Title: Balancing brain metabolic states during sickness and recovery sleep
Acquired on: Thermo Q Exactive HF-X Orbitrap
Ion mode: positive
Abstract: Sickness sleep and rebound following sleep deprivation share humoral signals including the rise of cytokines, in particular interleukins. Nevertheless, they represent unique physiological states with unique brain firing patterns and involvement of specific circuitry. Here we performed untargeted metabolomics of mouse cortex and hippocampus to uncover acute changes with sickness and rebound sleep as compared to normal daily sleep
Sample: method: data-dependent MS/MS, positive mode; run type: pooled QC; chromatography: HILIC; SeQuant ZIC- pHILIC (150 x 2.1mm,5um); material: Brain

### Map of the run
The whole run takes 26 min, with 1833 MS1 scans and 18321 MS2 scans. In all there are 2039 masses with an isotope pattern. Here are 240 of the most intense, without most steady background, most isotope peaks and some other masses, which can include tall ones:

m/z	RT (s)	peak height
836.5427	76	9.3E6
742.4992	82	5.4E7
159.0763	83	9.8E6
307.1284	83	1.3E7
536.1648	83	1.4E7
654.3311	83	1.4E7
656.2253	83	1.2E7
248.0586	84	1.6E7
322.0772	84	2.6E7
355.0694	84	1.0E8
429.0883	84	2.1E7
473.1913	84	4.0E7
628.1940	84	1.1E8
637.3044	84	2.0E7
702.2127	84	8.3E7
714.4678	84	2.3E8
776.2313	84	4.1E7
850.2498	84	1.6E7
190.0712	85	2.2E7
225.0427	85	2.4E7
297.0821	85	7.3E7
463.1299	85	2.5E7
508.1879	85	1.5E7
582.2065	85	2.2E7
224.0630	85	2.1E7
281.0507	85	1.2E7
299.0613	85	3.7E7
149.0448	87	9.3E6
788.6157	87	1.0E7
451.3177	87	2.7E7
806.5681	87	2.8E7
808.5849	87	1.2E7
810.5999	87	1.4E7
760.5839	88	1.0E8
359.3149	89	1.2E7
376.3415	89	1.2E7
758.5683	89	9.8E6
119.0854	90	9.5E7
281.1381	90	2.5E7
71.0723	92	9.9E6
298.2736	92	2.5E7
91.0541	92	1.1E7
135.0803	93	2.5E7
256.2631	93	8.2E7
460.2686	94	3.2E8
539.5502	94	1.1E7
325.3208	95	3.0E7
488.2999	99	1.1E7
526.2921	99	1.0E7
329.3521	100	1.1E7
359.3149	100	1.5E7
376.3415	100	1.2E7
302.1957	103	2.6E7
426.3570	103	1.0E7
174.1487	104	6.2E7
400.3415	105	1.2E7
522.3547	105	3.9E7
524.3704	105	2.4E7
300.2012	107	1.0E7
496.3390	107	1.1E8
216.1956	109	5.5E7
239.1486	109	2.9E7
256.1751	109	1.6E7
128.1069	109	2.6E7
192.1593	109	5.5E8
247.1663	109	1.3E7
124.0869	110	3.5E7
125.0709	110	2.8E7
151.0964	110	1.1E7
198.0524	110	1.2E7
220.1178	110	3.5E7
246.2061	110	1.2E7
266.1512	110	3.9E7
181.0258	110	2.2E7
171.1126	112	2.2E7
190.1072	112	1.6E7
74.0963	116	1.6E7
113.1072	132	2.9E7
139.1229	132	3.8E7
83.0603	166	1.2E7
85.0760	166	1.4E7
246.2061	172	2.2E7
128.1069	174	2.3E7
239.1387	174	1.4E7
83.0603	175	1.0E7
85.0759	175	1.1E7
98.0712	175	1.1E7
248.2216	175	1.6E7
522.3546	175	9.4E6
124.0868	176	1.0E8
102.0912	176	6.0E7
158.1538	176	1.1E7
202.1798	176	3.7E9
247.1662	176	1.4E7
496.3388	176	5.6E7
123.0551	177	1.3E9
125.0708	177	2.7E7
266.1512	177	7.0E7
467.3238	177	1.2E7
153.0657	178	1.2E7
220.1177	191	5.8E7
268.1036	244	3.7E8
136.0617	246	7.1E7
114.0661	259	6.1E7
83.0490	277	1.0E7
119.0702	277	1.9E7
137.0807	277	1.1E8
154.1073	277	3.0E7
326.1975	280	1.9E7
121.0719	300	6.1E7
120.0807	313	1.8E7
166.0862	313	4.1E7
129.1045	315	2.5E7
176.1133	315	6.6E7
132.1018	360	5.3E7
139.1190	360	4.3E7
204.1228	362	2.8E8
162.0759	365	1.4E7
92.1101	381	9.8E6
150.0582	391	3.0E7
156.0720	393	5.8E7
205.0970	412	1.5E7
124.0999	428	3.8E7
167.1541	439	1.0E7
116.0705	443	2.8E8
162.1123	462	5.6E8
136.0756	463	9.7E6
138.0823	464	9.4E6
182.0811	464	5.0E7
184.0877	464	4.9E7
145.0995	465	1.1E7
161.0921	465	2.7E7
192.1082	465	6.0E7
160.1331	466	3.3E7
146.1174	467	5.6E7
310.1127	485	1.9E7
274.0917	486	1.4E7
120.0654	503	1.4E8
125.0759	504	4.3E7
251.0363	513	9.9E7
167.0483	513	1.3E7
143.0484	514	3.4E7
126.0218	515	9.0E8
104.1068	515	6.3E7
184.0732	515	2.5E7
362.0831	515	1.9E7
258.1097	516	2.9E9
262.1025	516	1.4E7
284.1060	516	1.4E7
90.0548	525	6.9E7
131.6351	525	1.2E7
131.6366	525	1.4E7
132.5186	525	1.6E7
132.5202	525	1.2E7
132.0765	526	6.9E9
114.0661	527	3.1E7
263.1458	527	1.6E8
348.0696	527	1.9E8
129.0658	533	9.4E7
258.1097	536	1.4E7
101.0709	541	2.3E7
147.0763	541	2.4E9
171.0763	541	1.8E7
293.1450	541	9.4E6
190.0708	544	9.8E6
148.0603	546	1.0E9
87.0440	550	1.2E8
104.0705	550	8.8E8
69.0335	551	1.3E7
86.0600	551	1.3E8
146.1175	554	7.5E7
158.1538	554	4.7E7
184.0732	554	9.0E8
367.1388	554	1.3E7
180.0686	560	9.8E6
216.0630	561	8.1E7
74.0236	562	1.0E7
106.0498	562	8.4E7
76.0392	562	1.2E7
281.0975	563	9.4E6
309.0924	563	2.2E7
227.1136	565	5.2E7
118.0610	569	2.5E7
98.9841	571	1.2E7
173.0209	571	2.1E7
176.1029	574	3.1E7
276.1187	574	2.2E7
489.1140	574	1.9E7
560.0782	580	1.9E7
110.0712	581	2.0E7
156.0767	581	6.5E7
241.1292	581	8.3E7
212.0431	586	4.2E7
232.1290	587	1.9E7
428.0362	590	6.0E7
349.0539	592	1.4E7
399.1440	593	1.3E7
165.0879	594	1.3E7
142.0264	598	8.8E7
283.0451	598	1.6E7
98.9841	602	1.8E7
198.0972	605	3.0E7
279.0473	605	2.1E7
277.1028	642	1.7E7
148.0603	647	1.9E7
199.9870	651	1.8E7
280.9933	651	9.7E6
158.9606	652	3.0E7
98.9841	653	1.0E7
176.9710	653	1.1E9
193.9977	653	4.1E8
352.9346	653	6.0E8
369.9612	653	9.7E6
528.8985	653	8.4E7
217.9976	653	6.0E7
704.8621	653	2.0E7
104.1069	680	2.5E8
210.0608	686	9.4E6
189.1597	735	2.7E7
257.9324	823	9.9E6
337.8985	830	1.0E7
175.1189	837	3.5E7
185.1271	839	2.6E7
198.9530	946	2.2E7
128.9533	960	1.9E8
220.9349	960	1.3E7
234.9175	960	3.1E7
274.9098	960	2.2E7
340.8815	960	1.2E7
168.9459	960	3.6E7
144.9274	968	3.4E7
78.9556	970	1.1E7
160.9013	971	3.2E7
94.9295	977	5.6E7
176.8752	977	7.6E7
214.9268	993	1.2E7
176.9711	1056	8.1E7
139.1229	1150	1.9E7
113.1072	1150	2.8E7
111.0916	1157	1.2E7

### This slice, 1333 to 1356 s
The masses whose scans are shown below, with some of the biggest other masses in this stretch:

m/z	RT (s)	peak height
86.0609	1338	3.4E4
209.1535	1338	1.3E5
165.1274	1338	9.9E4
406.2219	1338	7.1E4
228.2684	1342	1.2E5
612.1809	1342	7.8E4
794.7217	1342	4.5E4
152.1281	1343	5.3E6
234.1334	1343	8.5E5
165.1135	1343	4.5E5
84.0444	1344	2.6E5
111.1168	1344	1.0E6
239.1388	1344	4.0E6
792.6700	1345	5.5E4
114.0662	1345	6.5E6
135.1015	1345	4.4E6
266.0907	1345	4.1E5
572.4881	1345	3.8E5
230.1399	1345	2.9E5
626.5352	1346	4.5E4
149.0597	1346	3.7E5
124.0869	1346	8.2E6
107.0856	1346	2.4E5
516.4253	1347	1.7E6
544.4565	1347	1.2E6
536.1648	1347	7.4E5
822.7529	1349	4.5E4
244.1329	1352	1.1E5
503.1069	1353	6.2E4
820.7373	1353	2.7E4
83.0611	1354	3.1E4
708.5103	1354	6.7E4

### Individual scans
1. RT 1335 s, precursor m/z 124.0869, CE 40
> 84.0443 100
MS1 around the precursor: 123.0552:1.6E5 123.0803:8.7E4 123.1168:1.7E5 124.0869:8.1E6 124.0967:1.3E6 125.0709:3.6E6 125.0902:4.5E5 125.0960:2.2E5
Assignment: Best ion formula, uncertain: C6H10N3+. Some main peaks are unassigned, so the spectrum may be mixed.

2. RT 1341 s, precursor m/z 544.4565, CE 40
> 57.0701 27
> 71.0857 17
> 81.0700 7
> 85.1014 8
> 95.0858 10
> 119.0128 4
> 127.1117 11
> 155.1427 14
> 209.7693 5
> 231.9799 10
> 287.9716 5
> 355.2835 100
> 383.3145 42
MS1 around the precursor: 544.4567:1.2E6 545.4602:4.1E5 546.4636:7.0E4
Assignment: C31H62NO6+; most likely C31H58O6 as [M+NH4]+. No structure assigned. (p = 0.98). Likely class: Glycerolipids.
Peak formulas, by exact mass: m/z 383.3145 C23H43O4+ (loss of C8H19NO2) | m/z 355.2835 C21H39O4+ (loss of C10H23NO2) | m/z 155.1427 C10H19O+ | m/z 127.1117 C8H15O+ | m/z 95.0858 C7H11+ | m/z 85.1014 C6H13+ | m/z 81.0700 C6H9+ | m/z 71.0857 C5H11+ | m/z 57.0701 C4H9+

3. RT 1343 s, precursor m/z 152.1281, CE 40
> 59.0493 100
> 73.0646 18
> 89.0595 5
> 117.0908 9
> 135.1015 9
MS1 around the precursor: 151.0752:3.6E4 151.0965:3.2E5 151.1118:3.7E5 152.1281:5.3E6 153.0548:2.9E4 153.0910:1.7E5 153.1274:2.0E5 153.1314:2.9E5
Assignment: C6H18NO3+; most likely C6H14O3 as [M+NH4]+. No structure assigned. (p = 0.98). Likely class: Organooxygen compounds.
Peak formulas, by exact mass: m/z 135.1015 C6H15O3+ (loss of NH3) | m/z 117.0908 C6H13O2+ (loss of H2O + NH3) | m/z 89.0595 C4H9O2+ | m/z 73.0646 C4H9O+ | m/z 59.0493 C3H7O+

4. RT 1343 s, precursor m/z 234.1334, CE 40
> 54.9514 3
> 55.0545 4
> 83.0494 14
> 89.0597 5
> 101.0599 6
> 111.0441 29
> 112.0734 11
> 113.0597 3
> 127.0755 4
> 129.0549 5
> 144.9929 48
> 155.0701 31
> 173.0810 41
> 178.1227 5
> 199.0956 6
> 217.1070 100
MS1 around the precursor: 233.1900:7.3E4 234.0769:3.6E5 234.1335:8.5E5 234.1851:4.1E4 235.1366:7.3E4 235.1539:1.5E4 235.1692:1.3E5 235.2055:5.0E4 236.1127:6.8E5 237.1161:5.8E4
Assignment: The ion is C10H20NO5+. (p = 1.00).
Peak formulas, by exact mass: m/z 217.1070 C10H17O5+ (loss of NH3) | m/z 199.0956 C10H15O4+ (loss of H2O + NH3) | m/z 173.0810 C8H13O4+ (loss of C2H7NO) | m/z 155.0701 C8H11O3+ | m/z 129.0549 C6H9O3+ (loss of C4H11NO2) | m/z 127.0755 C7H11O2+ (loss of C3H9NO3) | m/z 111.0441 C6H7O2+ | m/z 101.0599 C5H9O2+ (loss of C5H11NO3) | m/z 89.0597 C4H9O2+ (loss of C6H11NO3) | m/z 83.0494 C5H7O+ (loss of C5H13NO4)

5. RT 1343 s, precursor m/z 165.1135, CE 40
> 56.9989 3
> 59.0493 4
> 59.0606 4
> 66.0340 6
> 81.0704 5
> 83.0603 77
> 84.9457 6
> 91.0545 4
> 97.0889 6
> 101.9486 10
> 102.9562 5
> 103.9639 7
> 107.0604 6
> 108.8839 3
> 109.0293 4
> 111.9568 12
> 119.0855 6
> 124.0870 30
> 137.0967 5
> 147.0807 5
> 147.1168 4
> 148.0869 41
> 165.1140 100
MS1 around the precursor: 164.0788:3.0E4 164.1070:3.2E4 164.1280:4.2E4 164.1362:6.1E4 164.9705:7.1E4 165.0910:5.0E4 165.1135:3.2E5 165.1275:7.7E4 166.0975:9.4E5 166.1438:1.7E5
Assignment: The ion is C8H13N4+. (p = 1.00).
Peak formulas, by exact mass: m/z 165.1140 precursor | m/z 148.0869 C8H10N3+ (loss of NH3) | m/z 124.0870 C6H10N3+ (loss of C2H3N) | m/z 107.0604 C6H7N2+ (loss of C2H6N2) | m/z 83.0603 C4H7N2+ (loss of C4H6N2) | m/z 81.0704 C6H9+ (loss of C2H4N4) | m/z 66.0340 C4H4N+ (loss of C4H9N3) | m/z 59.0606 C2H7N2+ (loss of C6H6N2)

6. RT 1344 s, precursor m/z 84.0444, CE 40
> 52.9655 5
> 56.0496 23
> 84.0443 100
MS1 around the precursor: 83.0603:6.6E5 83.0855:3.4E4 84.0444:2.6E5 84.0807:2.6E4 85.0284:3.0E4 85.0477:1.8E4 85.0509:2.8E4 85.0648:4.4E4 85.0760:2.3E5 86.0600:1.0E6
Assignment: The ion is C4H6NO+. May be an in-source fragment. (p = 0.96).
Peak formulas, by exact mass: m/z 84.0443 precursor | m/z 56.0496 C3H6N+ (loss of CO)

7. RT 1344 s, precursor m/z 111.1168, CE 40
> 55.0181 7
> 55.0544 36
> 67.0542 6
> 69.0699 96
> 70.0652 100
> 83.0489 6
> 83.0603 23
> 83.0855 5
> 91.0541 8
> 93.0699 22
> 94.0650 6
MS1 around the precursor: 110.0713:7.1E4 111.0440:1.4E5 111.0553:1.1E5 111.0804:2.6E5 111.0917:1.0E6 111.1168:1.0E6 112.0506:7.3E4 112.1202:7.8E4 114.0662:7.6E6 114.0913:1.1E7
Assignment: Neutral losses: C3H6 to 69.0699, C4H8 to 55.0544. Low-mass fragments fit 83.0855 C6H11+, 69.0699 C5H9+, 67.0542 C5H7+, 55.0544 C4H7+. The spectrum may be mixed.

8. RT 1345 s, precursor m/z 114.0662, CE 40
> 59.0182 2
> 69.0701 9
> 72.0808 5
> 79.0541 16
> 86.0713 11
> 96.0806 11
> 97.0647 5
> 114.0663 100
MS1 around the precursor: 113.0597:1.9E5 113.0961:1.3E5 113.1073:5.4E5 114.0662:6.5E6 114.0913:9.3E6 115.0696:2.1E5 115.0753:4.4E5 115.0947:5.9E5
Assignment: Best ion formula, uncertain: C4H8N3O+. The call may need more than this one scan. The spectrum may be mixed.

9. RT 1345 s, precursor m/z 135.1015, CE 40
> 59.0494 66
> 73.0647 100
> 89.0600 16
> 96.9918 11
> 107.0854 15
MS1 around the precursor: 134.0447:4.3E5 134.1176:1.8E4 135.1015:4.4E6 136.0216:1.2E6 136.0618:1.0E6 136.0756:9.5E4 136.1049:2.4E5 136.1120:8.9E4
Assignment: [M+H]+ of C6H14O3; a weak lead is 2-(2-Ethoxyethoxy)ethanol, CCOCCOCCO or something close to it. (p = 0.52). Likely class: Organooxygen compounds.
Ranked candidates for C6H14O3 [M+H]+: 2-(2-Ethoxyethoxy)ethanol, CCOCCOCCO, p=46% | something else, p=54%
Peak formulas, by exact mass: m/z 89.0600 C4H9O2+ (loss of C2H6O) | m/z 73.0647 C4H9O+ (loss of C2H6O2) | m/z 59.0494 C3H7O+ (loss of C3H8O2)

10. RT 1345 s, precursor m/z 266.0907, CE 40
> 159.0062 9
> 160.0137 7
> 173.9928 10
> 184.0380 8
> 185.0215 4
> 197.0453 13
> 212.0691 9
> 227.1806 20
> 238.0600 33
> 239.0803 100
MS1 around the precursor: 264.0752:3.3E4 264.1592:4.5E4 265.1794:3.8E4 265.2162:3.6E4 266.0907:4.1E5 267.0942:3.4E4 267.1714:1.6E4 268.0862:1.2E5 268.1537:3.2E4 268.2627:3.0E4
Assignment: Neutral losses: HCN to 239.0803, C2H4 to 238.0600. Tentative formulas, best first: C12H16ClF3N+ 0.08.

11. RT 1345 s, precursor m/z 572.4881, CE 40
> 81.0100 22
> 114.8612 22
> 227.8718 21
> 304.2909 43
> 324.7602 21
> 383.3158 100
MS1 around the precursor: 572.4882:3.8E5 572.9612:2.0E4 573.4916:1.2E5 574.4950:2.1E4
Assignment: Lipid: TG 30:0 (C33H62O6, [M+NH4]+).
Peak formulas, by exact mass: m/z 383.3158 C23H43O4+ (loss of C10H23NO2)

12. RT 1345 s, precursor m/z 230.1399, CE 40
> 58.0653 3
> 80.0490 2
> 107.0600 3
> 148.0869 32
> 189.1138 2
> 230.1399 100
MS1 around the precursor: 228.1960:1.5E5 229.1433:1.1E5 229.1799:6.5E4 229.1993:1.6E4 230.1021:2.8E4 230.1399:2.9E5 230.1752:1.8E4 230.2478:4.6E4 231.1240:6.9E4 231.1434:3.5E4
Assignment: The ion is C12H16N5+. (p = 0.97).
Peak formulas, by exact mass: m/z 230.1399 precursor | m/z 189.1138 C10H13N4+ (loss of C2H3N) | m/z 148.0869 C8H10N3+ (loss of C4H6N2) | m/z 107.0600 C6H7N2+ (loss of C6H9N3) | m/z 80.0490 C5H6N+ (loss of C7H10N4) | m/z 58.0653 C3H8N+ (loss of C9H8N4)

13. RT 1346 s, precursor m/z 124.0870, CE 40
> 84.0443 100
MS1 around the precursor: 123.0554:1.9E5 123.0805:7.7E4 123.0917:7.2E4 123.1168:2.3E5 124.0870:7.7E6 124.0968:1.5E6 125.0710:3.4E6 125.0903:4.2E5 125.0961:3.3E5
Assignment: Best ion formula, uncertain: C6H10N3+. Some main peaks are unassigned, so the spectrum may be mixed.

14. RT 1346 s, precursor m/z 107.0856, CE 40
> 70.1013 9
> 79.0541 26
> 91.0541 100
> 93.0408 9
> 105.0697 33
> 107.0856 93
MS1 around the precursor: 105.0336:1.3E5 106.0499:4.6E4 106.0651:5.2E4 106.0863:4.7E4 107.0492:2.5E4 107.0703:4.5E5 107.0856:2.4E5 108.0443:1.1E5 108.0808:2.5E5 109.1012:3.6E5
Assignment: The ion is C8H11+. (p = 1.00).
Ranked candidates for C8H12O [M+H-H2O]+: 2,5-dimethylcyclohexa-2,4-dien-1-ol, CC1=CC=C(C)C(O)C1, p=7% | 1,5-dimethylcyclohexa-2,4-dien-1-ol, CC1=CC=CC(C)(O)C1, p=6% | 1,4-dimethylcyclohexa-2,4-dien-1-ol, CC1=CCC(C)(O)C=C1, p=5% | something else, p=82%
Peak formulas, by exact mass: m/z 107.0856 precursor | m/z 91.0541 C7H7+ (loss of CH4) | m/z 79.0541 C6H7+ (loss of C2H4)

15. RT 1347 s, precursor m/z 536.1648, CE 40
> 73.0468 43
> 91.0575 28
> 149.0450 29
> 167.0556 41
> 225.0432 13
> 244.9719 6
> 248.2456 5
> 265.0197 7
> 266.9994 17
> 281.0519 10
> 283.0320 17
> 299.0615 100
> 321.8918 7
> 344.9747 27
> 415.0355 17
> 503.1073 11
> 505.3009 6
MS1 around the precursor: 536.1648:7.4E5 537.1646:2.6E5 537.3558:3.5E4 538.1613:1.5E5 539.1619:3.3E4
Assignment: Likely siloxane background ion. (p = 0.95)

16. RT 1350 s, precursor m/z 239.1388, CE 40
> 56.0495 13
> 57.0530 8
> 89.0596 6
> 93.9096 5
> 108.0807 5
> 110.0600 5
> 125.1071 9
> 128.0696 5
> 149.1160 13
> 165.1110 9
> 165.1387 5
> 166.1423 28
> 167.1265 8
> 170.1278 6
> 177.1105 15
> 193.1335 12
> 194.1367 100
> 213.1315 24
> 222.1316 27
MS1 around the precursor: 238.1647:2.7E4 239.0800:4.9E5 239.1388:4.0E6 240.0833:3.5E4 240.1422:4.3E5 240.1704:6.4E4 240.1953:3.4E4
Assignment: Best ion formula, uncertain: C12H19N2O3+. This ion alone may not settle the call. Some main peaks are unassigned, so the spectrum may be mixed.

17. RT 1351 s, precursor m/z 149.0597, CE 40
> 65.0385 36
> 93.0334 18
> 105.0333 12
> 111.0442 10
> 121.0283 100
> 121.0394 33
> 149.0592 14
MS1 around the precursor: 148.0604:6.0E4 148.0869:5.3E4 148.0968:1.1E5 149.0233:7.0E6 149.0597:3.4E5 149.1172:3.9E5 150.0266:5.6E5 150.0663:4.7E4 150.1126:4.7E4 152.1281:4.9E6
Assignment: The ion is C9H9O2+. (p = 1.00).
Ranked candidates for C9H10O3 [M+H-H2O]+: Ethyl salicylate, CCOC(=O)c1ccccc1O, p=20% | 2-Ethoxybenzoic acid, CCOc1ccccc1C(=O)O, p=3% | something else, p=77%
Peak formulas, by exact mass: m/z 149.0592 precursor | m/z 121.0283 C7H5O2+ (loss of C2H4) | m/z 111.0442 C6H7O2+ (loss of C3H2) | m/z 105.0333 C7H5O+ (loss of C2H4O) | m/z 93.0334 C6H5O+ (loss of C3H4O) | m/z 65.0385 C5H5+ (loss of C4H4O2)

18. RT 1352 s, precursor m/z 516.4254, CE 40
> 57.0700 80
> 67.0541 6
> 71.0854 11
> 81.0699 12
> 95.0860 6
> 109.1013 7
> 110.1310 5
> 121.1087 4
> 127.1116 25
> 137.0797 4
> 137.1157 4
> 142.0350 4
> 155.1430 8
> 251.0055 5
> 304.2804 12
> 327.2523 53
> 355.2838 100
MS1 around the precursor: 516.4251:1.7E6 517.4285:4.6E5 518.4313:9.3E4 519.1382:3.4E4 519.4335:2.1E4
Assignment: C29H58NO6+; most likely C29H54O6 as [M+NH4]+. No structure assigned. (p = 0.97). Likely class: Glycerolipids.
Peak formulas, by exact mass: m/z 355.2838 C21H39O4+ (loss of C8H19NO2) | m/z 327.2523 C19H35O4+ (loss of C10H23NO2) | m/z 155.1430 C10H19O+ | m/z 137.0797 C5H13O4+ | m/z 127.1116 C8H15O+ | m/z 109.1013 C8H13+ | m/z 95.0860 C7H11+ | m/z 81.0699 C6H9+ | m/z 71.0854 C5H11+ | m/z 67.0541 C5H7+ | m/z 57.0700 C4H9+

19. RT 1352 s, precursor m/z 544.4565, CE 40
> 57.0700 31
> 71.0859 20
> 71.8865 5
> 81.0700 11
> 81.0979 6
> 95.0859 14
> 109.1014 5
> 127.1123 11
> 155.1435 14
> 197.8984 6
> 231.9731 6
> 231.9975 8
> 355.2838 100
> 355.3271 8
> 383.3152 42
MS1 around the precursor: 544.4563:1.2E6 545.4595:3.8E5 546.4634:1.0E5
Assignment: C31H62NO6+; most likely C31H58O6 as [M+NH4]+. No structure assigned. (p = 0.97). Likely class: Glycerolipids.
Peak formulas, by exact mass: m/z 383.3152 C23H43O4+ (loss of C8H19NO2) | m/z 355.2838 C21H39O4+ (loss of C10H23NO2) | m/z 155.1435 C10H19O+ | m/z 127.1123 C8H15O+ | m/z 109.1014 C8H13+ | m/z 95.0859 C7H11+ | m/z 81.0700 C6H9+ | m/z 71.0859 C5H11+ | m/z 57.0700 C4H9+

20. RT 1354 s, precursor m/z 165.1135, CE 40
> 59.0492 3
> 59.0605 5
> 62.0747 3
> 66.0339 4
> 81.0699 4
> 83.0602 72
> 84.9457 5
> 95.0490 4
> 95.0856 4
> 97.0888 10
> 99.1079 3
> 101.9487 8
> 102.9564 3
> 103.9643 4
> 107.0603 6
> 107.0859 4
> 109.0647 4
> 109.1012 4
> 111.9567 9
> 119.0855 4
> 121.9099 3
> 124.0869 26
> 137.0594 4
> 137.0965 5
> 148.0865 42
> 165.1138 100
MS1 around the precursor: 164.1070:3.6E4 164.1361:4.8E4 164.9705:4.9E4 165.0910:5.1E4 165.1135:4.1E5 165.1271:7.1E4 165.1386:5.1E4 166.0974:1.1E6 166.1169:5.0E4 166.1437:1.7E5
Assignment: The ion is C8H13N4+. (p = 1.00).
Peak formulas, by exact mass: m/z 165.1138 precursor | m/z 148.0865 C8H10N3+ (loss of NH3) | m/z 124.0869 C6H10N3+ (loss of C2H3N) | m/z 107.0603 C6H7N2+ (loss of C2H6N2) | m/z 83.0602 C4H7N2+ (loss of C4H6N2) | m/z 81.0699 C6H9+ (loss of C2H4N4) | m/z 66.0339 C4H4N+ (loss of C4H9N3) | m/z 59.0605 C2H7N2+ (loss of C6H6N2)

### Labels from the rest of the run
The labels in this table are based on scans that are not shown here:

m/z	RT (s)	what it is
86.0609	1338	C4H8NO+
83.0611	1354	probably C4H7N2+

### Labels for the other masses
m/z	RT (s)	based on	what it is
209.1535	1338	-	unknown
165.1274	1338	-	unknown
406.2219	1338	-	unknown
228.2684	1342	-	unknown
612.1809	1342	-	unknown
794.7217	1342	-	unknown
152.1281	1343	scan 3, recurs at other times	probably C6H14O3 [M+NH4]+ (perhaps background, or a peak's tail)
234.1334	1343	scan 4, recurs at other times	C10H20NO5+ (perhaps background, or a peak's tail)
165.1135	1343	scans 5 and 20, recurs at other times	C8H13N4+ (perhaps background, or a peak's tail)
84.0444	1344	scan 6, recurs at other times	probably C4H6NO+ (perhaps background, or a peak's tail)
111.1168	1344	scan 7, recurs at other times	unknown (perhaps background, or a peak's tail)
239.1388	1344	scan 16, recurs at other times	tentatively C12H19N2O3+ (the spectrum may be mixed) (perhaps background, or a peak's tail)
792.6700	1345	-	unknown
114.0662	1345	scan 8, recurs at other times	tentatively C4H8N3O+ (the spectrum may be mixed) (perhaps background, or a peak's tail)
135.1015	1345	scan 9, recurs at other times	tentatively 2-(2-Ethoxyethoxy)ethanol or an isomer, C6H14O3 [M+H]+, usually a lab contaminant (perhaps background, or a peak's tail)
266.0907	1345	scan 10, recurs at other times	unknown (perhaps background, or a peak's tail)
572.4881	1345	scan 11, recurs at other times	TG 30:0, C33H62O6 [M+NH4]+ (perhaps background, or a peak's tail)
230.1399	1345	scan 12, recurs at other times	C12H16N5+ (perhaps background, or a peak's tail)
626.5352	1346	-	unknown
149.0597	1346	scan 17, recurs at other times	C9H9O2+ (perhaps background, or a peak's tail)
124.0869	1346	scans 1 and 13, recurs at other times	tentatively C6H10N3+ (the spectrum may be mixed) (perhaps background, or a peak's tail)
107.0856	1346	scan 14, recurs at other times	C8H11+ (perhaps background, or a peak's tail)
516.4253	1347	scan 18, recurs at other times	probably C29H54O6 [M+NH4]+ (perhaps background, or a peak's tail)
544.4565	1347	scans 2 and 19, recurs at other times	probably C31H58O6 [M+NH4]+ (perhaps background, or a peak's tail)
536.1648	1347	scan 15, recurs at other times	probably a siloxane background ion (perhaps background, or a peak's tail)
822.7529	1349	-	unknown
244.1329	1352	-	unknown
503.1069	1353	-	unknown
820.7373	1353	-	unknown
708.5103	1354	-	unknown